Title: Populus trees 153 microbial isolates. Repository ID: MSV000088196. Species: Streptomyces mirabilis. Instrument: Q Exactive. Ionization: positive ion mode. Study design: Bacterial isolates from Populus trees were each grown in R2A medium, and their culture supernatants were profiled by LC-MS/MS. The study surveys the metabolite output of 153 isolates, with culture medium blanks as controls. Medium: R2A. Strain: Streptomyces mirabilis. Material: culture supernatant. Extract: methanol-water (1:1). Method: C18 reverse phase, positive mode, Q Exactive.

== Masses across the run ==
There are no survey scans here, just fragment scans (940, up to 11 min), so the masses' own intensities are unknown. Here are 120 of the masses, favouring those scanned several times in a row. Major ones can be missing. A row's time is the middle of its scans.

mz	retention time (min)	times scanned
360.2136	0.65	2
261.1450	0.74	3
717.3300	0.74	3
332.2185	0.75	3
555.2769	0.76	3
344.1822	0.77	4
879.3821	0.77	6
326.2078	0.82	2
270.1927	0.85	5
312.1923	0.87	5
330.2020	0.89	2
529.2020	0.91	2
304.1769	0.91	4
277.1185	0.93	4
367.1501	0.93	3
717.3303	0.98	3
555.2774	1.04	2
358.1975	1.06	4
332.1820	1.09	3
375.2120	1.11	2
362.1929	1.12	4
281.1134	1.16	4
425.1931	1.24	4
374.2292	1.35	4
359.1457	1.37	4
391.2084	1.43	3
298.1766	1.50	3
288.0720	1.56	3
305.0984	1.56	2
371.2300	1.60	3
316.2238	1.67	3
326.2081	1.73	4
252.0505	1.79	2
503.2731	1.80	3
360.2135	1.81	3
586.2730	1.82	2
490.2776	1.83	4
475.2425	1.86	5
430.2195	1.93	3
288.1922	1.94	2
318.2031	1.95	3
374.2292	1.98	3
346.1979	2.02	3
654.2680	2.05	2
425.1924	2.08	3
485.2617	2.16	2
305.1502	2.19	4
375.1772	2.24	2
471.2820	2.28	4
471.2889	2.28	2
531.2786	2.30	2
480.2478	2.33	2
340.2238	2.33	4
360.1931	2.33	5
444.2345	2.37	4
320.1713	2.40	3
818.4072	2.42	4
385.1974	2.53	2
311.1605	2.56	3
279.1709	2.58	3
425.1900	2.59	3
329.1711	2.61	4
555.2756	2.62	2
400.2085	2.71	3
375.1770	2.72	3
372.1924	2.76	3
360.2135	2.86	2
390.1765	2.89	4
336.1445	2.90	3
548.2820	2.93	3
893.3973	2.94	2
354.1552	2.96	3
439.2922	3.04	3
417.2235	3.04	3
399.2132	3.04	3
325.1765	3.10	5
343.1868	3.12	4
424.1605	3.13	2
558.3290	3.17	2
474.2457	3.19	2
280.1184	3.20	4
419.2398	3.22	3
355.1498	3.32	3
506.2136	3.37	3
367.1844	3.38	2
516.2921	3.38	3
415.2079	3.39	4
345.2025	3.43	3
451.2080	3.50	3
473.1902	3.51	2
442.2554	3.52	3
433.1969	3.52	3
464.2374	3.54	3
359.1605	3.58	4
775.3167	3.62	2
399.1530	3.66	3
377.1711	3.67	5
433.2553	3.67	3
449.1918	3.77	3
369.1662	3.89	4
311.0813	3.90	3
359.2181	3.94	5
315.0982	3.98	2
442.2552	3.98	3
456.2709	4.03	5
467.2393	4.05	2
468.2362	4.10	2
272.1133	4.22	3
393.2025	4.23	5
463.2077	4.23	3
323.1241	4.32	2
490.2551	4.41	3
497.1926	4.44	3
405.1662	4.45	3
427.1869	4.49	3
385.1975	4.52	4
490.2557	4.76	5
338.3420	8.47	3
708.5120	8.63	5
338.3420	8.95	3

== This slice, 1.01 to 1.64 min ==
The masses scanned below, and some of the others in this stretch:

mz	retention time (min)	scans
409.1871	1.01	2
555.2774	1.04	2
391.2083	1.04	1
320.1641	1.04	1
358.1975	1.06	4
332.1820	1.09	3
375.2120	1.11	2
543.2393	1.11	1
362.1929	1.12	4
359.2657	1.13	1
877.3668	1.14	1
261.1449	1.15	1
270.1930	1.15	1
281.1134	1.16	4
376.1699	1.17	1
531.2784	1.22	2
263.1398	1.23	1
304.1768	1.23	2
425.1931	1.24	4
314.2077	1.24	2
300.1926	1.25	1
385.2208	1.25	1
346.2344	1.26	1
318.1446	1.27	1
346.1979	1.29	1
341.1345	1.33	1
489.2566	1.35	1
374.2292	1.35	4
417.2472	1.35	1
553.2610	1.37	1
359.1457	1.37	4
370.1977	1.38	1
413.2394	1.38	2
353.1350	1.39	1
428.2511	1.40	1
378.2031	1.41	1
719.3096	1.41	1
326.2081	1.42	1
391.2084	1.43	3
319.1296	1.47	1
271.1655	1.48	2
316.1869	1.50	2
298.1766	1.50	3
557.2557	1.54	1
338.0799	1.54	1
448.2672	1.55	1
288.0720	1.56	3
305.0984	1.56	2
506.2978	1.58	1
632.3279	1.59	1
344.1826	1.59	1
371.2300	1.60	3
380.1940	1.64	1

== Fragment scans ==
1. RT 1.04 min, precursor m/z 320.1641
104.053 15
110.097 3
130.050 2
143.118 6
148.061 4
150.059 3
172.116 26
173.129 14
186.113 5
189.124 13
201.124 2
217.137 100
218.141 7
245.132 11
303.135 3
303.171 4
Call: Likely formula C13H25N3O4S ([M+H]+, ion C13H26N3O4S+). Likely class: Carboxylic acids and derivatives.
Structure candidates for C13H25N3O4S [M+H]+, most likely first:
- 0.11 Met-Leu-Gly, CSCCC(N)C(=O)NC(CC(C)C)C(=O)NCC(=O)O
- 0.08 Met-Ile-Gly, CCC(C)C(NC(=O)C(N)CCSC)C(=O)NCC(=O)O
- 0.81 not listed
Assigned peaks:
- 104.053 = C4H10NS+
- 143.118 = C7H15N2O+
- 172.116 = C9H18NS+
- 173.129 = C8H17N2O2+
- 186.113 = C9H16NO3+
- 189.124 = C8H17N2O3+
- 217.137 = C10H21N2OS+
- 245.132 = C11H21N2O2S+ (loss of C2H5NO2)

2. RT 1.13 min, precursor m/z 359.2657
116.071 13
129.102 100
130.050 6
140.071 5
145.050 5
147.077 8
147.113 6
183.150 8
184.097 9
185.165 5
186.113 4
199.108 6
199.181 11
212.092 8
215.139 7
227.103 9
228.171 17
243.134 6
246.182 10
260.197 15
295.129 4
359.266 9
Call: Likely formula C17H34N4O4 ([M+H]+, ion C17H35N4O4+). Likely class: Polypeptides.
Assigned peaks:
- 116.071 = C5H10NO2+
- 129.102 = C6H13N2O+
- 130.050 = C5H8NO3+
- 140.071 = C7H10NO2+
- 145.050 = C6H9O4+
- 147.077 = C5H11N2O3+
- 147.113 = C6H15N2O2+
- 183.150 = C10H19N2O+
- 184.097 = C9H14NO3+
- 185.165 = C10H21N2O+
- 199.108 = C9H15N2O3+
- 199.181 = C11H23N2O+
- 215.139 = C10H19N2O3+
- 228.171 = C11H22N3O2+
- 243.134 = C11H19N2O4+
- 246.182 = C11H24N3O3+
- 260.197 = C12H26N3O3+ (loss of C5H9NO)
- 359.266 = C17H35N4O4+ precursor

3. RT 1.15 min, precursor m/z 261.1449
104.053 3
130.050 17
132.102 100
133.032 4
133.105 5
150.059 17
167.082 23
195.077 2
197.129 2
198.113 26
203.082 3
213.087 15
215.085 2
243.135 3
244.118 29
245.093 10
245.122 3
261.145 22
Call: Composition C11H21N2O5+; not identified further. Likely class: Carboxylic acids and derivatives.
Assigned peaks:
- 130.050 = C5H8NO3+
- 132.102 = C6H14NO2+
- 167.082 = C8H11N2O2+
- 198.113 = C10H16NO3+ (loss of CH5NO2)
- 213.087 = C9H13N2O4+
- 244.118 = C11H18NO5+ (loss of NH3)
- 261.145 = C11H21N2O5+ precursor

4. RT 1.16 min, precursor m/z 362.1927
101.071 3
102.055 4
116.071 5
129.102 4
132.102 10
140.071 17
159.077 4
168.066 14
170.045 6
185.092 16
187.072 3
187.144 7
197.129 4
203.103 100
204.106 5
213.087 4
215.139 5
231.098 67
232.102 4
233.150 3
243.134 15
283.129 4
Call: Likely formula C15H27N3O7 ([M+H]+, ion C15H28N3O7+).
Assigned peaks:
- 102.055 = C4H8NO2+
- 116.071 = C5H10NO2+
- 132.102 = C6H14NO2+
- 140.071 = C7H10NO2+
- 168.066 = C8H10NO3+
- 170.045 = C7H8NO4+
- 185.092 = C8H13N2O3+
- 187.144 = C9H19N2O2+
- 203.103 = C8H15N2O4+
- 213.087 = C9H13N2O4+
- 215.139 = C10H19N2O3+
- 231.098 = C9H15N2O5+
- 243.134 = C11H19N2O4+

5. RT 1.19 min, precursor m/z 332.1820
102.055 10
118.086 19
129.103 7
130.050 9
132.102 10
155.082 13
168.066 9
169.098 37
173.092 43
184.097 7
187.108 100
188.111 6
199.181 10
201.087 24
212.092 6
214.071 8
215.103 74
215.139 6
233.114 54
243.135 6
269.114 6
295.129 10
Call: Likely formula C14H25N3O6 ([M+H]+, ion C14H26N3O6+).
Assigned peaks:
- 102.055 = C4H8NO2+
- 118.086 = C5H12NO2+
- 129.103 = C6H13N2O+
- 130.050 = C5H8NO3+
- 132.102 = C6H14NO2+
- 155.082 = C7H11N2O2+
- 168.066 = C8H10NO3+
- 169.098 = C8H13N2O2+
- 173.092 = C7H13N2O3+
- 184.097 = C9H14NO3+
- 187.108 = C8H15N2O3+
- 199.181 = C11H23N2O+
- 201.087 = C8H13N2O4+
- 212.092 = C10H14NO4+
- 214.071 = C9H12NO5+
- 215.103 = C9H15N2O4+
- 215.139 = C10H19N2O3+
- 233.114 = C9H17N2O5+ (loss of C5H9NO)
- 243.135 = C11H19N2O4+ (loss of C3H7NO2)
- 269.114 = C12H17N2O5+

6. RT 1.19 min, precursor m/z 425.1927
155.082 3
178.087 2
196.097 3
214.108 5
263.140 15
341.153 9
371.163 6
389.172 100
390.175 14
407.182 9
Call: Likely formula C20H28N2O8 ([M+H]+, ion C20H29N2O8+). Likely class: Carboxylic acids and derivatives.
Structure candidates for C20H28N2O8 [M+H]+, most likely first:
- 0.07 O=C(O)C(Cc1ccccc1)NC(=O)C1CCCN1CC(=O)C(O)C(O)C(O)CO (in silico)
- 0.06 O=C(O)C(Cc1ccccc1)NC(=O)C1CCCN1CC1(O)OC(CO)C(O)C1O (in silico)
- 0.87 not listed
Assigned peaks:
- 214.108 = C10H16NO4+
- 263.140 = C14H19N2O3+
- 389.172 = C20H25N2O6+ (loss of 2 H2O)
- 407.182 = C20H27N2O7+ (loss of H2O)

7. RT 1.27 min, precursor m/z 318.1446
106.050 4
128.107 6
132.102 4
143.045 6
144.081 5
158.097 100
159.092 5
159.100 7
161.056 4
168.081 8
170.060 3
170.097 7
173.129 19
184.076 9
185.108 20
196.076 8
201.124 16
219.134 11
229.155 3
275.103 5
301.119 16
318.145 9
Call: Likely formula C16H19N3O4 ([M+H]+, ion C16H20N3O4+).
Structure candidates for C16H19N3O4 [M+H]+, most likely first:
- 0.14 CC1NC(C(=O)NC(CO)C(=O)O)Cc2c1[nH]c1ccccc21 (in silico)
- 0.86 not listed
Assigned peaks:
- 128.107 = C7H14NO+
- 143.045 = C5H7N2O3+
- 144.081 = C10H10N+
- 158.097 = C11H12N+
- 159.092 = C10H11N2+
- 161.056 = C5H9N2O4+
- 168.081 = C12H10N+
- 170.097 = C12H12N+
- 184.076 = C12H10NO+
- 185.108 = C12H13N2+
- 196.076 = C13H10NO+
- 275.103 = C14H15N2O4+ (loss of C2H5N)
- 301.119 = C16H17N2O4+ (loss of NH3)
- 318.145 = C16H20N3O4+ precursor

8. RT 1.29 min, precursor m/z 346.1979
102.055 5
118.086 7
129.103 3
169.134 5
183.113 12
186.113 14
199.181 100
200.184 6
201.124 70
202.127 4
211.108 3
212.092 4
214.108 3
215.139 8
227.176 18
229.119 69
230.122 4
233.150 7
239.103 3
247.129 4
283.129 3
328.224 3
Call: Likely formula C15H27N3O6 ([M+H]+, ion C15H28N3O6+).
Structure candidates for C15H27N3O6 [M+H]+, most likely first:
- 0.10 Glu-Val-Val, CC(C)C(NC(=O)C(NC(=O)C(N)CCC(=O)O)C(C)C)C(=O)O
- 0.05 Val-Glu-Val, CC(C)C(N)C(=O)NC(CCC(=O)O)C(=O)NC(C(=O)O)C(C)C
- 0.85 not listed
Assigned peaks:
- 102.055 = C4H8NO2+
- 118.086 = C5H12NO2+
- 169.134 = C9H17N2O+
- 183.113 = C9H15N2O2+
- 186.113 = C9H16NO3+
- 199.181 = C11H23N2O+
- 201.124 = C9H17N2O3+
- 215.139 = C10H19N2O3+
- 227.176 = C12H23N2O2+
- 229.119 = C10H17N2O4+
- 233.150 = C10H21N2O4+
- 247.129 = C10H19N2O5+ (loss of C5H9NO)

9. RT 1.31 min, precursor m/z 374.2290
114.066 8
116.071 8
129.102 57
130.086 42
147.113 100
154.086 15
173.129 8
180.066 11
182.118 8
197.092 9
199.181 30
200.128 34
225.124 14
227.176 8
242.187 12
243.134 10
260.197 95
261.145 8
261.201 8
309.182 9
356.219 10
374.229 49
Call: Likely formula C17H31N3O6 ([M+H]+, ion C17H32N3O6+).
Assigned peaks:
- 114.066 = C4H8N3O+
- 116.071 = C5H10NO2+
- 129.102 = C6H13N2O+
- 130.086 = C6H12NO2+
- 147.113 = C6H15N2O2+
- 154.086 = C8H12NO2+
- 173.129 = C8H17N2O2+
- 180.066 = C9H10NO3+
- 182.118 = C10H16NO2+
- 197.092 = C9H13N2O3+
- 199.181 = C11H23N2O+
- 200.128 = C10H18NO3+
- 225.124 = C11H17N2O3+
- 227.176 = C12H23N2O2+
- 242.187 = C12H24N3O2+
- 243.134 = C11H19N2O4+
- 260.197 = C12H26N3O3+
- 261.145 = C11H21N2O5+
- 309.182 = C16H25N2O4+
- 356.219 = C17H30N3O5+ (loss of H2O)
- 374.229 = C17H32N3O6+ precursor

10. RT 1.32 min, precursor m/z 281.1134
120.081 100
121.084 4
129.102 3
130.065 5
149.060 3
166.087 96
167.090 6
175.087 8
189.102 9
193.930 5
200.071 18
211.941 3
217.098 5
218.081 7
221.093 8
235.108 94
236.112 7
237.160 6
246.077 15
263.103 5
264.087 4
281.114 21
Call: C13H16N2O5, [M+H]+: Asp-Phe or an isomer (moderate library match). NC(CC(=O)O)C(=O)NC(Cc1ccccc1)C(=O)O.
Assigned peaks:
- 130.065 = C9H8N+
- 149.060 = C9H9O2+
- 166.087 = C9H12NO2+
- 175.087 = C10H11N2O+
- 189.102 = C11H13N2O+ (loss of C2H4O4)
- 200.071 = C12H10NO2+
- 217.098 = C12H13N2O2+ (loss of CH2O2 + H2O)
- 218.081 = C12H12NO3+ (loss of CH5NO2)
- 221.093 = C11H13N2O3+ (loss of C2H4O2)
- 235.108 = C12H15N2O3+ (loss of CH2O2)
- 246.077 = C13H12NO4+ (loss of H2O + NH3)
- 263.103 = C13H15N2O4+ (loss of H2O)
- 264.087 = C13H14NO5+ (loss of NH3)
- 281.114 = C13H17N2O5+ precursor

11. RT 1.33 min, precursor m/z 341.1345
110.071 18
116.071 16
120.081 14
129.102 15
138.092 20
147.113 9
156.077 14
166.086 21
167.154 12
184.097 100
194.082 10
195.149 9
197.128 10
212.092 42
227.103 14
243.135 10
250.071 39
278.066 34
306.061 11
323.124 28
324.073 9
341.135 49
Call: Composition C15H21N2O7+; not identified further.
Assigned peaks:
- 116.071 = C5H10NO2+
- 129.102 = C6H13N2O+
- 138.092 = C8H12NO+
- 147.113 = C6H15N2O2+
- 166.086 = C9H12NO2+
- 184.097 = C9H14NO3+
- 194.082 = C10H12NO3+
- 195.149 = C11H19N2O+
- 197.128 = C10H17N2O2+
- 212.092 = C10H14NO4+
- 227.103 = C10H15N2O4+
- 243.135 = C11H19N2O4+ (loss of C4H2O3)
- 250.071 = C12H12NO5+ (loss of C3H9NO2)
- 278.066 = C13H12NO6+
- 323.124 = C15H19N2O6+ (loss of H2O)
- 341.135 = C15H21N2O7+ precursor

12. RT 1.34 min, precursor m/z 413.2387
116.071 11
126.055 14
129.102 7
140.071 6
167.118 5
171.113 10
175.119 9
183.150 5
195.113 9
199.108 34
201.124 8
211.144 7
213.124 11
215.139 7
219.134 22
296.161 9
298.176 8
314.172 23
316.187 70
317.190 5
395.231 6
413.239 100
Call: Likely formula C19H32N4O6 ([M+H]+, ion C19H33N4O6+).
Structure candidates for C19H32N4O6 [M+H]+, most likely first:
- 0.20 CC(C)C(NC(=O)C(NC(=O)C1CCCN1C(=O)C1CCCN1)C(C)O)C(=O)O (in silico)
- 0.80 not listed
Assigned peaks:
- 116.071 = C5H10NO2+
- 126.055 = C6H8NO2+
- 129.102 = C6H13N2O+
- 140.071 = C7H10NO2+
- 167.118 = C9H15N2O+
- 171.113 = C8H15N2O2+
- 175.119 = C6H15N4O2+
- 183.150 = C10H19N2O+
- 195.113 = C10H15N2O2+
- 199.108 = C9H15N2O3+
- 201.124 = C9H17N2O3+
- 211.144 = C11H19N2O2+
- 213.124 = C10H17N2O3+
- 215.139 = C10H19N2O3+
- 219.134 = C9H19N2O4+
- 296.161 = C14H22N3O4+
- 298.176 = C14H24N3O4+
- 314.172 = C14H24N3O5+ (loss of C5H9NO)
- 316.187 = C14H26N3O5+ (loss of C5H7NO)
- 395.231 = C19H31N4O5+ (loss of H2O)
- 413.239 = C19H33N4O6+ precursor

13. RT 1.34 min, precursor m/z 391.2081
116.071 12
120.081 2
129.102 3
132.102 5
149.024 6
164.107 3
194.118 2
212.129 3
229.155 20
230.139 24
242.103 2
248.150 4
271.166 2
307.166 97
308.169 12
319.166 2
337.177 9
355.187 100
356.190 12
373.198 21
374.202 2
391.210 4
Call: Ion formula probably C17H31N2O8+.
Assigned peaks:
- 116.071 = C5H10NO2+
- 132.102 = C6H14NO2+
- 149.024 = C8H5O3+
- 229.155 = C11H21N2O3+
- 230.139 = C11H20NO4+
- 248.150 = C11H22NO5+
- 307.166 = C16H23N2O4+
- 337.177 = C17H25N2O5+ (loss of 3 H2O)
- 355.187 = C17H27N2O6+ (loss of 2 H2O)
- 373.198 = C17H29N2O7+ (loss of H2O)
- 391.210 = C17H31N2O8+ precursor

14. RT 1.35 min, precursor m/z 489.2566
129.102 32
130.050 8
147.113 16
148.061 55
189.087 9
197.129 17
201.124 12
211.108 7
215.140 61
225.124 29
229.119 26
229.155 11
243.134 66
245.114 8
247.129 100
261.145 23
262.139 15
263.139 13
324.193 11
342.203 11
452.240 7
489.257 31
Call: Likely formula C21H36N4O9 ([M+H]+, ion C21H37N4O9+). Likely class: Polypeptides.
Assigned peaks:
- 129.102 = C6H13N2O+
- 130.050 = C5H8NO3+
- 147.113 = C6H15N2O2+
- 148.061 = C5H10NO4+
- 189.087 = C7H13N2O4+
- 197.129 = C10H17N2O2+
- 201.124 = C9H17N2O3+
- 211.108 = C10H15N2O3+
- 215.140 = C10H19N2O3+
- 225.124 = C11H17N2O3+
- 229.119 = C10H17N2O4+
- 229.155 = C11H21N2O3+
- 243.134 = C11H19N2O4+
- 245.114 = C10H17N2O5+
- 247.129 = C10H19N2O5+
- 261.145 = C11H21N2O5+
- 262.139 = C10H20N3O5+
- 263.139 = C14H19N2O3+
- 324.193 = C16H26N3O4+
- 342.203 = C16H28N3O5+
- 489.257 = C21H37N4O9+ precursor

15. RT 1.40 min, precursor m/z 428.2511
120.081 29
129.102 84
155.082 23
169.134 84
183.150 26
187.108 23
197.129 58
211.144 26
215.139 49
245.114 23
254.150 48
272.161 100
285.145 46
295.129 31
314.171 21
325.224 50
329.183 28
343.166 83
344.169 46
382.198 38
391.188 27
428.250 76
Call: Likely formula C19H33N5O6 ([M+H]+, ion C19H34N5O6+). Likely class: Polypeptides.
Structure candidates for C19H33N5O6 [M+H]+, most likely first:
- 0.16 CC(C)C(N)C(=O)NCC(=O)N1CCCC1C(=O)NC(C(=O)NCC(=O)O)C(C)C (in silico)
- 0.05 CC(C)C(N)C(=O)N1CCCC1C(=O)NCC(=O)NC(C(=O)NCC(=O)O)C(C)C
- 0.79 not listed
Assigned peaks:
- 129.102 = C6H13N2O+
- 155.082 = C7H11N2O2+
- 169.134 = C9H17N2O+
- 183.150 = C10H19N2O+
- 187.108 = C8H15N2O3+
- 197.129 = C10H17N2O2+
- 211.144 = C11H19N2O2+
- 215.139 = C10H19N2O3+
- 245.114 = C10H17N2O5+
- 254.150 = C12H20N3O3+
- 272.161 = C12H22N3O4+
- 285.145 = C13H21N2O5+
- 295.129 = C14H19N2O5+
- 314.171 = C14H24N3O5+
- 325.224 = C16H29N4O3+
- 329.183 = C14H25N4O5+ (loss of C5H9NO)
- 344.169 = C14H24N4O6+•
- 382.198 = C18H28N3O6+ (loss of CH6N2)
- 428.250 = C19H34N5O6+ precursor

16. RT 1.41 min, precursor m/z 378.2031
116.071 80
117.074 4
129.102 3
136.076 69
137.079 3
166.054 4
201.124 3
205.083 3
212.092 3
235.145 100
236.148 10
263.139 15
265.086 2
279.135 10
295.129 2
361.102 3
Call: Tentatively Tyr-Val-Pro, CC(C)C(NC(=O)C(N)Cc1ccc(O)cc1)C(=O)N1CCCC1C(=O)O or a related isomer (C19H27N3O5, [M+H]+).
Assigned peaks:
- 116.071 = C5H10NO2+
- 136.076 = C8H10NO+
- 235.145 = C13H19N2O2+
- 263.139 = C14H19N2O3+
- 279.135 = C14H19N2O4+ (loss of C5H9NO)

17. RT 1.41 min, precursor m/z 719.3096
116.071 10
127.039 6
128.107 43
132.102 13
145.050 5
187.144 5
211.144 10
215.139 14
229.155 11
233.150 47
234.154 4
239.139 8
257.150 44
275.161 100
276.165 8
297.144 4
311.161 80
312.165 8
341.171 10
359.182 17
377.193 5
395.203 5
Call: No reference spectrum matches. Ranked ion formulas (unconfirmed): C28H51N2O19+ 0.24. Low-mass fragments fit 132.102 C6H14NO2+, 128.107 C7H14NO+, 127.039 C6H7O3+, 116.071 C5H10NO2+.

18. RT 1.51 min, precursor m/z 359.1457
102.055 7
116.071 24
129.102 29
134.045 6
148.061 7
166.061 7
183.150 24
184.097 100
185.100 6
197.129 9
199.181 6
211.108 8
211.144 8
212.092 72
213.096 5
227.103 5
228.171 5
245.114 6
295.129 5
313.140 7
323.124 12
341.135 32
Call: Likely formula C15H22N2O8 ([M+H]+, ion C15H23N2O8+). Likely class: Carboxylic acids and derivatives.
Assigned peaks:
- 102.055 = C4H8NO2+
- 116.071 = C5H10NO2+
- 129.102 = C6H13N2O+
- 134.045 = C4H8NO4+
- 148.061 = C5H10NO4+
- 183.150 = C10H19N2O+
- 184.097 = C9H14NO3+
- 197.129 = C10H17N2O2+
- 211.108 = C10H15N2O3+
- 211.144 = C11H19N2O2+
- 212.092 = C10H14NO4+
- 227.103 = C10H15N2O4+
- 245.114 = C10H17N2O5+
- 295.129 = C14H19N2O5+ (loss of CH2O2 + H2O)
- 313.140 = C14H21N2O6+ (loss of CH2O2)
- 323.124 = C15H19N2O6+ (loss of 2 H2O)
- 341.135 = C15H21N2O7+ (loss of H2O)

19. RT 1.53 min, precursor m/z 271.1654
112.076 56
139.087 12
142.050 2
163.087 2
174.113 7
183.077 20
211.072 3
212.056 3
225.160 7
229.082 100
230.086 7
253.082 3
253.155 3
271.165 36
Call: Likely formula C13H22N2O4 ([M+H]+, ion C13H23N2O4+).

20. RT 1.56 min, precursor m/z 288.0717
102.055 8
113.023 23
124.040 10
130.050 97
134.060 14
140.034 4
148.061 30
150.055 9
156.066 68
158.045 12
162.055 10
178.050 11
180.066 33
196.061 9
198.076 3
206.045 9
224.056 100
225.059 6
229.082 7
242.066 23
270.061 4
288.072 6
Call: Composition C11H14NO8+; not identified further. Likely class: Carboxylic acids and derivatives.
Assigned peaks:
- 102.055 = C4H8NO2+
- 113.023 = C5H5O3+
- 124.040 = C6H6NO2+
- 130.050 = C5H8NO3+
- 134.060 = C8H8NO+
- 148.061 = C5H10NO4+
- 150.055 = C8H8NO2+
- 156.066 = C7H10NO3+
- 158.045 = C6H8NO4+
- 162.055 = C9H8NO2+
- 178.050 = C9H8NO3+
- 180.066 = C9H10NO3+
- 196.061 = C9H10NO4+ (loss of C2H4O4)
- 206.045 = C10H8NO4+
- 224.056 = C10H10NO5+ (loss of CH2O2 + H2O)
- 242.066 = C10H12NO6+ (loss of CH2O2)
- 270.061 = C11H12NO7+ (loss of H2O)
- 288.072 = C11H14NO8+ precursor

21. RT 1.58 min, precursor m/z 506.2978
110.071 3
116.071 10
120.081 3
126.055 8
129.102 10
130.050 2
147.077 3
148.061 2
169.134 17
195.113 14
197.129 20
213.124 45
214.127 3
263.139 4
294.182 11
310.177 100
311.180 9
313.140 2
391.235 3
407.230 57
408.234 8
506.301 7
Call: Likely formula C25H39N5O6 ([M+H]+, ion C25H40N5O6+). Likely class: Polypeptides.
Structure candidates for C25H39N5O6 [M+H]+, most likely first:
- 0.20 CC(C)C(N)C(=O)N1CCCC1C(=O)N1CCCC1C(=O)N1CCCC1C(=O)N1CCCC1C(=O)O (in silico)
- 0.80 not listed
Assigned peaks:
- 116.071 = C5H10NO2+
- 126.055 = C6H8NO2+
- 129.102 = C6H13N2O+
- 169.134 = C9H17N2O+
- 195.113 = C10H15N2O2+
- 197.129 = C10H17N2O2+
- 213.124 = C10H17N2O3+
- 263.139 = C14H19N2O3+
- 294.182 = C15H24N3O3+
- 310.177 = C15H24N3O4+
- 407.230 = C20H31N4O5+ (loss of C5H9NO)
- 506.301 = C25H40N5O6+ precursor

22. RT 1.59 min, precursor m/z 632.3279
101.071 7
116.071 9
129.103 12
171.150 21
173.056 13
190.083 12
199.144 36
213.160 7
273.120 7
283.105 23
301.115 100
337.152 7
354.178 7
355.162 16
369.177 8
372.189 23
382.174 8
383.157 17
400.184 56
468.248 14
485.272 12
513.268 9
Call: Likely formula C26H45N7O11 ([M+H]+, ion C26H46N7O11+).
Assigned peaks:
- 101.071 = C4H9N2O+
- 116.071 = C5H10NO2+
- 129.103 = C6H13N2O+
- 171.150 = C9H19N2O+
- 173.056 = C6H9N2O4+
- 190.083 = C6H12N3O4+
- 199.144 = C10H19N2O2+
- 213.160 = C11H21N2O2+
- 273.120 = C10H17N4O5+
- 283.105 = C11H15N4O5+
- 301.115 = C11H17N4O6+
- 337.152 = C15H21N4O5+
- 354.178 = C15H24N5O5+
- 355.162 = C15H23N4O6+
- 369.177 = C16H25N4O6+
- 372.189 = C15H26N5O6+
- 383.157 = C16H23N4O7+
- 400.184 = C16H26N5O7+

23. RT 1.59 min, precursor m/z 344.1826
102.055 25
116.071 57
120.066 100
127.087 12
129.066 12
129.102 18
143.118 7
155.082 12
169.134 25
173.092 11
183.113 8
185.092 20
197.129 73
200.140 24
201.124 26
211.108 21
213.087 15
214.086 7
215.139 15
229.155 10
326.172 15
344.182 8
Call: Likely formula C15H25N3O6 ([M+H]+, ion C15H26N3O6+).
Assigned peaks:
- 102.055 = C4H8NO2+
- 116.071 = C5H10NO2+
- 127.087 = C6H11N2O+
- 129.066 = C5H9N2O2+
- 129.102 = C6H13N2O+
- 143.118 = C7H15N2O+
- 155.082 = C7H11N2O2+
- 169.134 = C9H17N2O+
- 173.092 = C7H13N2O3+
- 183.113 = C9H15N2O2+
- 185.092 = C8H13N2O3+
- 197.129 = C10H17N2O2+
- 200.140 = C9H18N3O2+
- 201.124 = C9H17N2O3+
- 211.108 = C10H15N2O3+
- 213.087 = C9H13N2O4+
- 214.086 = C13H12NO2+
- 215.139 = C10H19N2O3+
- 229.155 = C11H21N2O3+
- 326.172 = C15H24N3O5+ (loss of H2O)
- 344.182 = C15H26N3O6+ precursor

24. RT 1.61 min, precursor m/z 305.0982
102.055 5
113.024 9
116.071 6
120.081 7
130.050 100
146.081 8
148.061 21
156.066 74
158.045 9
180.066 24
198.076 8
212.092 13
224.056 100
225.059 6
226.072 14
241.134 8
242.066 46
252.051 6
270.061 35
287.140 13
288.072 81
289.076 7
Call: Likely formula C11H13NO8 ([M+NH4]+, ion C11H17N2O8+).
Assigned peaks:
- 102.055 = C4H8NO2+
- 113.024 = C5H5O3+
- 116.071 = C5H10NO2+
- 130.050 = C5H8NO3+
- 146.081 = C6H12NO3+
- 148.061 = C5H10NO4+
- 156.066 = C7H10NO3+
- 158.045 = C6H8NO4+
- 180.066 = C9H10NO3+
- 198.076 = C9H12NO4+
- 212.092 = C10H14NO4+ (loss of CH3NO4)
- 224.056 = C10H10NO5+
- 226.072 = C10H12NO5+ (loss of CH5NO3)
- 242.066 = C10H12NO6+ (loss of CH5NO2)
- 252.051 = C11H10NO6+ (loss of 2 H2O + NH3)
- 270.061 = C11H12NO7+ (loss of H2O + NH3)
- 288.072 = C11H14NO8+ (loss of NH3)

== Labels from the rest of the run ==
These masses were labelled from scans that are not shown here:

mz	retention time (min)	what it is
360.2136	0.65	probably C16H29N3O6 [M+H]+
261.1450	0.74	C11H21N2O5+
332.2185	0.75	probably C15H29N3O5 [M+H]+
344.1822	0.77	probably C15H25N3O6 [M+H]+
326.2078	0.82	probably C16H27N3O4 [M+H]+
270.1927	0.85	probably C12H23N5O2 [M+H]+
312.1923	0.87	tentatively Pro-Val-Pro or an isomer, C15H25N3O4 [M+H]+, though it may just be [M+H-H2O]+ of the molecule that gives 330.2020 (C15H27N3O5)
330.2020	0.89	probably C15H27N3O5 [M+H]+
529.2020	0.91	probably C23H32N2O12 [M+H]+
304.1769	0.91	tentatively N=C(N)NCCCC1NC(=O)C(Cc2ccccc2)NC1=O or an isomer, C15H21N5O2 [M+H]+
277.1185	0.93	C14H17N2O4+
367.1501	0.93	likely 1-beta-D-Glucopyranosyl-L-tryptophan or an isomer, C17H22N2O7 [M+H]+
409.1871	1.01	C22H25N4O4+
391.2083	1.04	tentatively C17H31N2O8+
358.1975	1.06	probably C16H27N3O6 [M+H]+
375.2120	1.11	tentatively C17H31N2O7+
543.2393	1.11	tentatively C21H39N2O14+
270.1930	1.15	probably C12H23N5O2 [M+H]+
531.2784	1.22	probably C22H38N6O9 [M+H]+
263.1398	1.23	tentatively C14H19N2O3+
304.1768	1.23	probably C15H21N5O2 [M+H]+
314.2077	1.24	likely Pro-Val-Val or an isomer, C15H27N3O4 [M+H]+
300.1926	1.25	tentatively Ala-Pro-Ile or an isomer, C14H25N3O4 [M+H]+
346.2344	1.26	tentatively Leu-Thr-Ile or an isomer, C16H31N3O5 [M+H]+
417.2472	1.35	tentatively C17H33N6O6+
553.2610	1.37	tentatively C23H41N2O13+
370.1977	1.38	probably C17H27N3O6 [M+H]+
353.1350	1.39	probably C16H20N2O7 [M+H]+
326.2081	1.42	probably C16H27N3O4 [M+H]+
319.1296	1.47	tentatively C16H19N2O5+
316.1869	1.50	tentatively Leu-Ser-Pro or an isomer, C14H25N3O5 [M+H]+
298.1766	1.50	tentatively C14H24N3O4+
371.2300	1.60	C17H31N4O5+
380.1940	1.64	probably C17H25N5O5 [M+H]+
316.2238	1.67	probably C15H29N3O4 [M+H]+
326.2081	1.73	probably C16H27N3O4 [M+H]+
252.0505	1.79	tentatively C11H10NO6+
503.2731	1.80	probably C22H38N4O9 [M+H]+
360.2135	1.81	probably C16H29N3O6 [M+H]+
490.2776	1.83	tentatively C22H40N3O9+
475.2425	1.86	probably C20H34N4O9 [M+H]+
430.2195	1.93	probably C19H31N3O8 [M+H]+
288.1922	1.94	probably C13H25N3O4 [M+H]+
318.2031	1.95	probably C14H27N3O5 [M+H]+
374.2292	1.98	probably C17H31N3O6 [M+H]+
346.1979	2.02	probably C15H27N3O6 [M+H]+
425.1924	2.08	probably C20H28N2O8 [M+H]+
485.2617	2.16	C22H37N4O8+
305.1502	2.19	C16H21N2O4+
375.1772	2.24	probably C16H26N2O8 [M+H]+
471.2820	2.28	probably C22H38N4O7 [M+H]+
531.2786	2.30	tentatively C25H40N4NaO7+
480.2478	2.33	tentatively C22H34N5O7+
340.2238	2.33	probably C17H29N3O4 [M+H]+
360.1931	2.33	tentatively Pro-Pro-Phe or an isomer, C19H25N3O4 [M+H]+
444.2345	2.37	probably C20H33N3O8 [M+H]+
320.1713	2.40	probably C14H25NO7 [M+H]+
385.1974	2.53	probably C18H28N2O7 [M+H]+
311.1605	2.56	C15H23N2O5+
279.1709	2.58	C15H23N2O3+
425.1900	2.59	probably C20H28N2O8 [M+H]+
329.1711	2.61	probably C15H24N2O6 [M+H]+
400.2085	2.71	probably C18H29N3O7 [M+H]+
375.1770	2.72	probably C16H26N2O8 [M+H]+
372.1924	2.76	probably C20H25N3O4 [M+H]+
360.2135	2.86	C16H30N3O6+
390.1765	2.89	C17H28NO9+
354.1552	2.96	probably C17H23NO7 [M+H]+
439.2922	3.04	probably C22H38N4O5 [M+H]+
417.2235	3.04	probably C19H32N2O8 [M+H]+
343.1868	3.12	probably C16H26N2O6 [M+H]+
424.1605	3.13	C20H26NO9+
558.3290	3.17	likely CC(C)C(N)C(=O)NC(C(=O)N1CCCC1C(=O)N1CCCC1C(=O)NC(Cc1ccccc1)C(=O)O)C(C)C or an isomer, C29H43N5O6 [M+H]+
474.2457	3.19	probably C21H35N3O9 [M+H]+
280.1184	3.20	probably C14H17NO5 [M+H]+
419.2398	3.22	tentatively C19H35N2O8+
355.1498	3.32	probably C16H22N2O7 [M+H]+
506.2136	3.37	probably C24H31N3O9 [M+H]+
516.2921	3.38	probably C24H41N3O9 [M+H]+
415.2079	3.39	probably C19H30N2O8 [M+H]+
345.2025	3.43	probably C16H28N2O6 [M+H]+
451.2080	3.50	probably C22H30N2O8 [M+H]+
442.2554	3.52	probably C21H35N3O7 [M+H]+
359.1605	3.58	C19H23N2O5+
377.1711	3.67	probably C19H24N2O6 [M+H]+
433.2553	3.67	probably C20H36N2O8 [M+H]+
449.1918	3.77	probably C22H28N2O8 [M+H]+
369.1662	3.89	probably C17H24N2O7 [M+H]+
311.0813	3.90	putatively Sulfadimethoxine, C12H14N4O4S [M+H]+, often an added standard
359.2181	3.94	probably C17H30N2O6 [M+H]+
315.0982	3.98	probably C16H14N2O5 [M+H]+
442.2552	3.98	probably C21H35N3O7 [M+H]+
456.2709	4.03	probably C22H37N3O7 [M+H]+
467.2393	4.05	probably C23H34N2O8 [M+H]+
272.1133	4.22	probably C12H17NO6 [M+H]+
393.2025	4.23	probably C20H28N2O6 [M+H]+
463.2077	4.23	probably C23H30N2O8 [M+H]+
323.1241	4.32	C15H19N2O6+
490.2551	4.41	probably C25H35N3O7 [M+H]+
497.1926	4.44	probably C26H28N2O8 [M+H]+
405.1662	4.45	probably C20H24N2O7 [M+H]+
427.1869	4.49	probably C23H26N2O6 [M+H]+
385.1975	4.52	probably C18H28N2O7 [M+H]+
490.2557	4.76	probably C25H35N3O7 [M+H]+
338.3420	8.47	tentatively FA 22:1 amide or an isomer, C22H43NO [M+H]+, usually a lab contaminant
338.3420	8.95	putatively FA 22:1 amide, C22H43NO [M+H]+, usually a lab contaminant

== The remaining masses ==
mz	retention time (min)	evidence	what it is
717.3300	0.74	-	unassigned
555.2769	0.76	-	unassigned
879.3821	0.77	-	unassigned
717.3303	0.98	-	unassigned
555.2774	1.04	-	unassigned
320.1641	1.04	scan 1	probably C13H25N3O4S [M+H]+
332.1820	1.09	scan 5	probably C14H25N3O6 [M+H]+
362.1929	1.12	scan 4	probably C15H27N3O7 [M+H]+
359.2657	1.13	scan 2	probably C17H34N4O4 [M+H]+
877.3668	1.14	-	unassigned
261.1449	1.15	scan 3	C11H21N2O5+
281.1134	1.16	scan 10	tentatively Asp-Phe or an isomer, C13H16N2O5 [M+H]+
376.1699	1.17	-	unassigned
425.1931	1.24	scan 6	probably C20H28N2O8 [M+H]+
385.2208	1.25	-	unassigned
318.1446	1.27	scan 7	probably C16H19N3O4 [M+H]+
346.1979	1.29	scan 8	probably C15H27N3O6 [M+H]+
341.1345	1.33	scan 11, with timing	probably [M+H-H2O]+ of the molecule that gives 359.1457 (C15H22N2O8)
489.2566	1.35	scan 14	probably C21H36N4O9 [M+H]+
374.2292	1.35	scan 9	probably C17H31N3O6 [M+H]+
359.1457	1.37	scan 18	probably C15H22N2O8 [M+H]+
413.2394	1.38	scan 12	probably C19H32N4O6 [M+H]+
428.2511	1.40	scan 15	probably C19H33N5O6 [M+H]+
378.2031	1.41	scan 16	tentatively Tyr-Val-Pro or an isomer, C19H27N3O5 [M+H]+
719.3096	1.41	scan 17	unassigned
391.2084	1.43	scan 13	tentatively C17H31N2O8+
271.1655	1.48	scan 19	probably C13H22N2O4 [M+H]+
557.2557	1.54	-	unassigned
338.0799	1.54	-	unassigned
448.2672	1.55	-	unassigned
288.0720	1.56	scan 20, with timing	probably [M+H]+ of the molecule that gives 305.0984 (C11H13NO8)
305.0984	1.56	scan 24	probably C11H13NO8 [M+NH4]+
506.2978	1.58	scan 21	probably C25H39N5O6 [M+H]+
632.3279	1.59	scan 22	probably C26H45N7O11 [M+H]+
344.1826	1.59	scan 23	probably C15H25N3O6 [M+H]+
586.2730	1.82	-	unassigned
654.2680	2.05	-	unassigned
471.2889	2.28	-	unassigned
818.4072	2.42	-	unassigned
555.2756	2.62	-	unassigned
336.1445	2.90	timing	probably [M+H-H2O]+ of the molecule that gives 354.1552 (C17H23NO7)
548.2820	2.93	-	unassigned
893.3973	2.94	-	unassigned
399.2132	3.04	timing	probably [M+H-H2O]+ of the molecule that gives 417.2235 (C19H32N2O8)
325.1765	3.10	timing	probably [M+H-H2O]+ of the molecule that gives 343.1868 (C16H26N2O6)
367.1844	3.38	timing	probably [M+Na]+ of the molecule that gives 345.2025 (C16H28N2O6)
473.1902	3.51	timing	probably [M+Na]+ of the molecule that gives 451.2080 (C22H30N2O8)
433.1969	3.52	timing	probably [M+H-H2O]+ of the molecule that gives 451.2080 (C22H30N2O8)
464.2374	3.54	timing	probably [M+Na]+ of the molecule that gives 442.2554 (C21H35N3O7)
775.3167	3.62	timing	probably [2M+Na]+ of the molecule that gives 377.1711 (C19H24N2O6)
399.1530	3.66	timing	probably [M+Na]+ of the molecule that gives 377.1711 (C19H24N2O6)
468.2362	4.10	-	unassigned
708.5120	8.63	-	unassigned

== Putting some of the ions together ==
- At 1.37 min, 2 masses probably come from one molecule, C15H22N2O8: 359.1457 [M+H]+ and 341.1345 [M+H-H2O]+.
- At 1.56 min, 2 masses probably come from one molecule, C11H13NO8: 305.0984 [M+NH4]+ and 288.0720 [M+H]+.
- At 2.96 min, 2 masses probably come from one molecule, C17H23NO7: 354.1552 [M+H]+ and 336.1445 [M+H-H2O]+.
- At 3.04 min, 2 masses probably come from one molecule, C19H32N2O8: 417.2235 [M+H]+ and 399.2132 [M+H-H2O]+.
- At 3.12 min, 2 masses probably come from one molecule, C16H26N2O6: 343.1868 [M+H]+ and 325.1765 [M+H-H2O]+.
- At 3.43 min, 2 masses probably come from one molecule, C16H28N2O6: 345.2025 [M+H]+ and 367.1844 [M+Na]+.
- At 3.50 min, 3 masses probably come from one molecule, C22H30N2O8: 451.2080 [M+H]+, 473.1902 [M+Na]+ and 433.1969 [M+H-H2O]+.
- At 3.52 min, 2 masses probably come from one molecule, C21H35N3O7: 442.2554 [M+H]+ and 464.2374 [M+Na]+.
- At 3.67 min, 3 masses probably come from one molecule, C19H24N2O6: 377.1711 [M+H]+, 399.1530 [M+Na]+ and 775.3167 [2M+Na]+.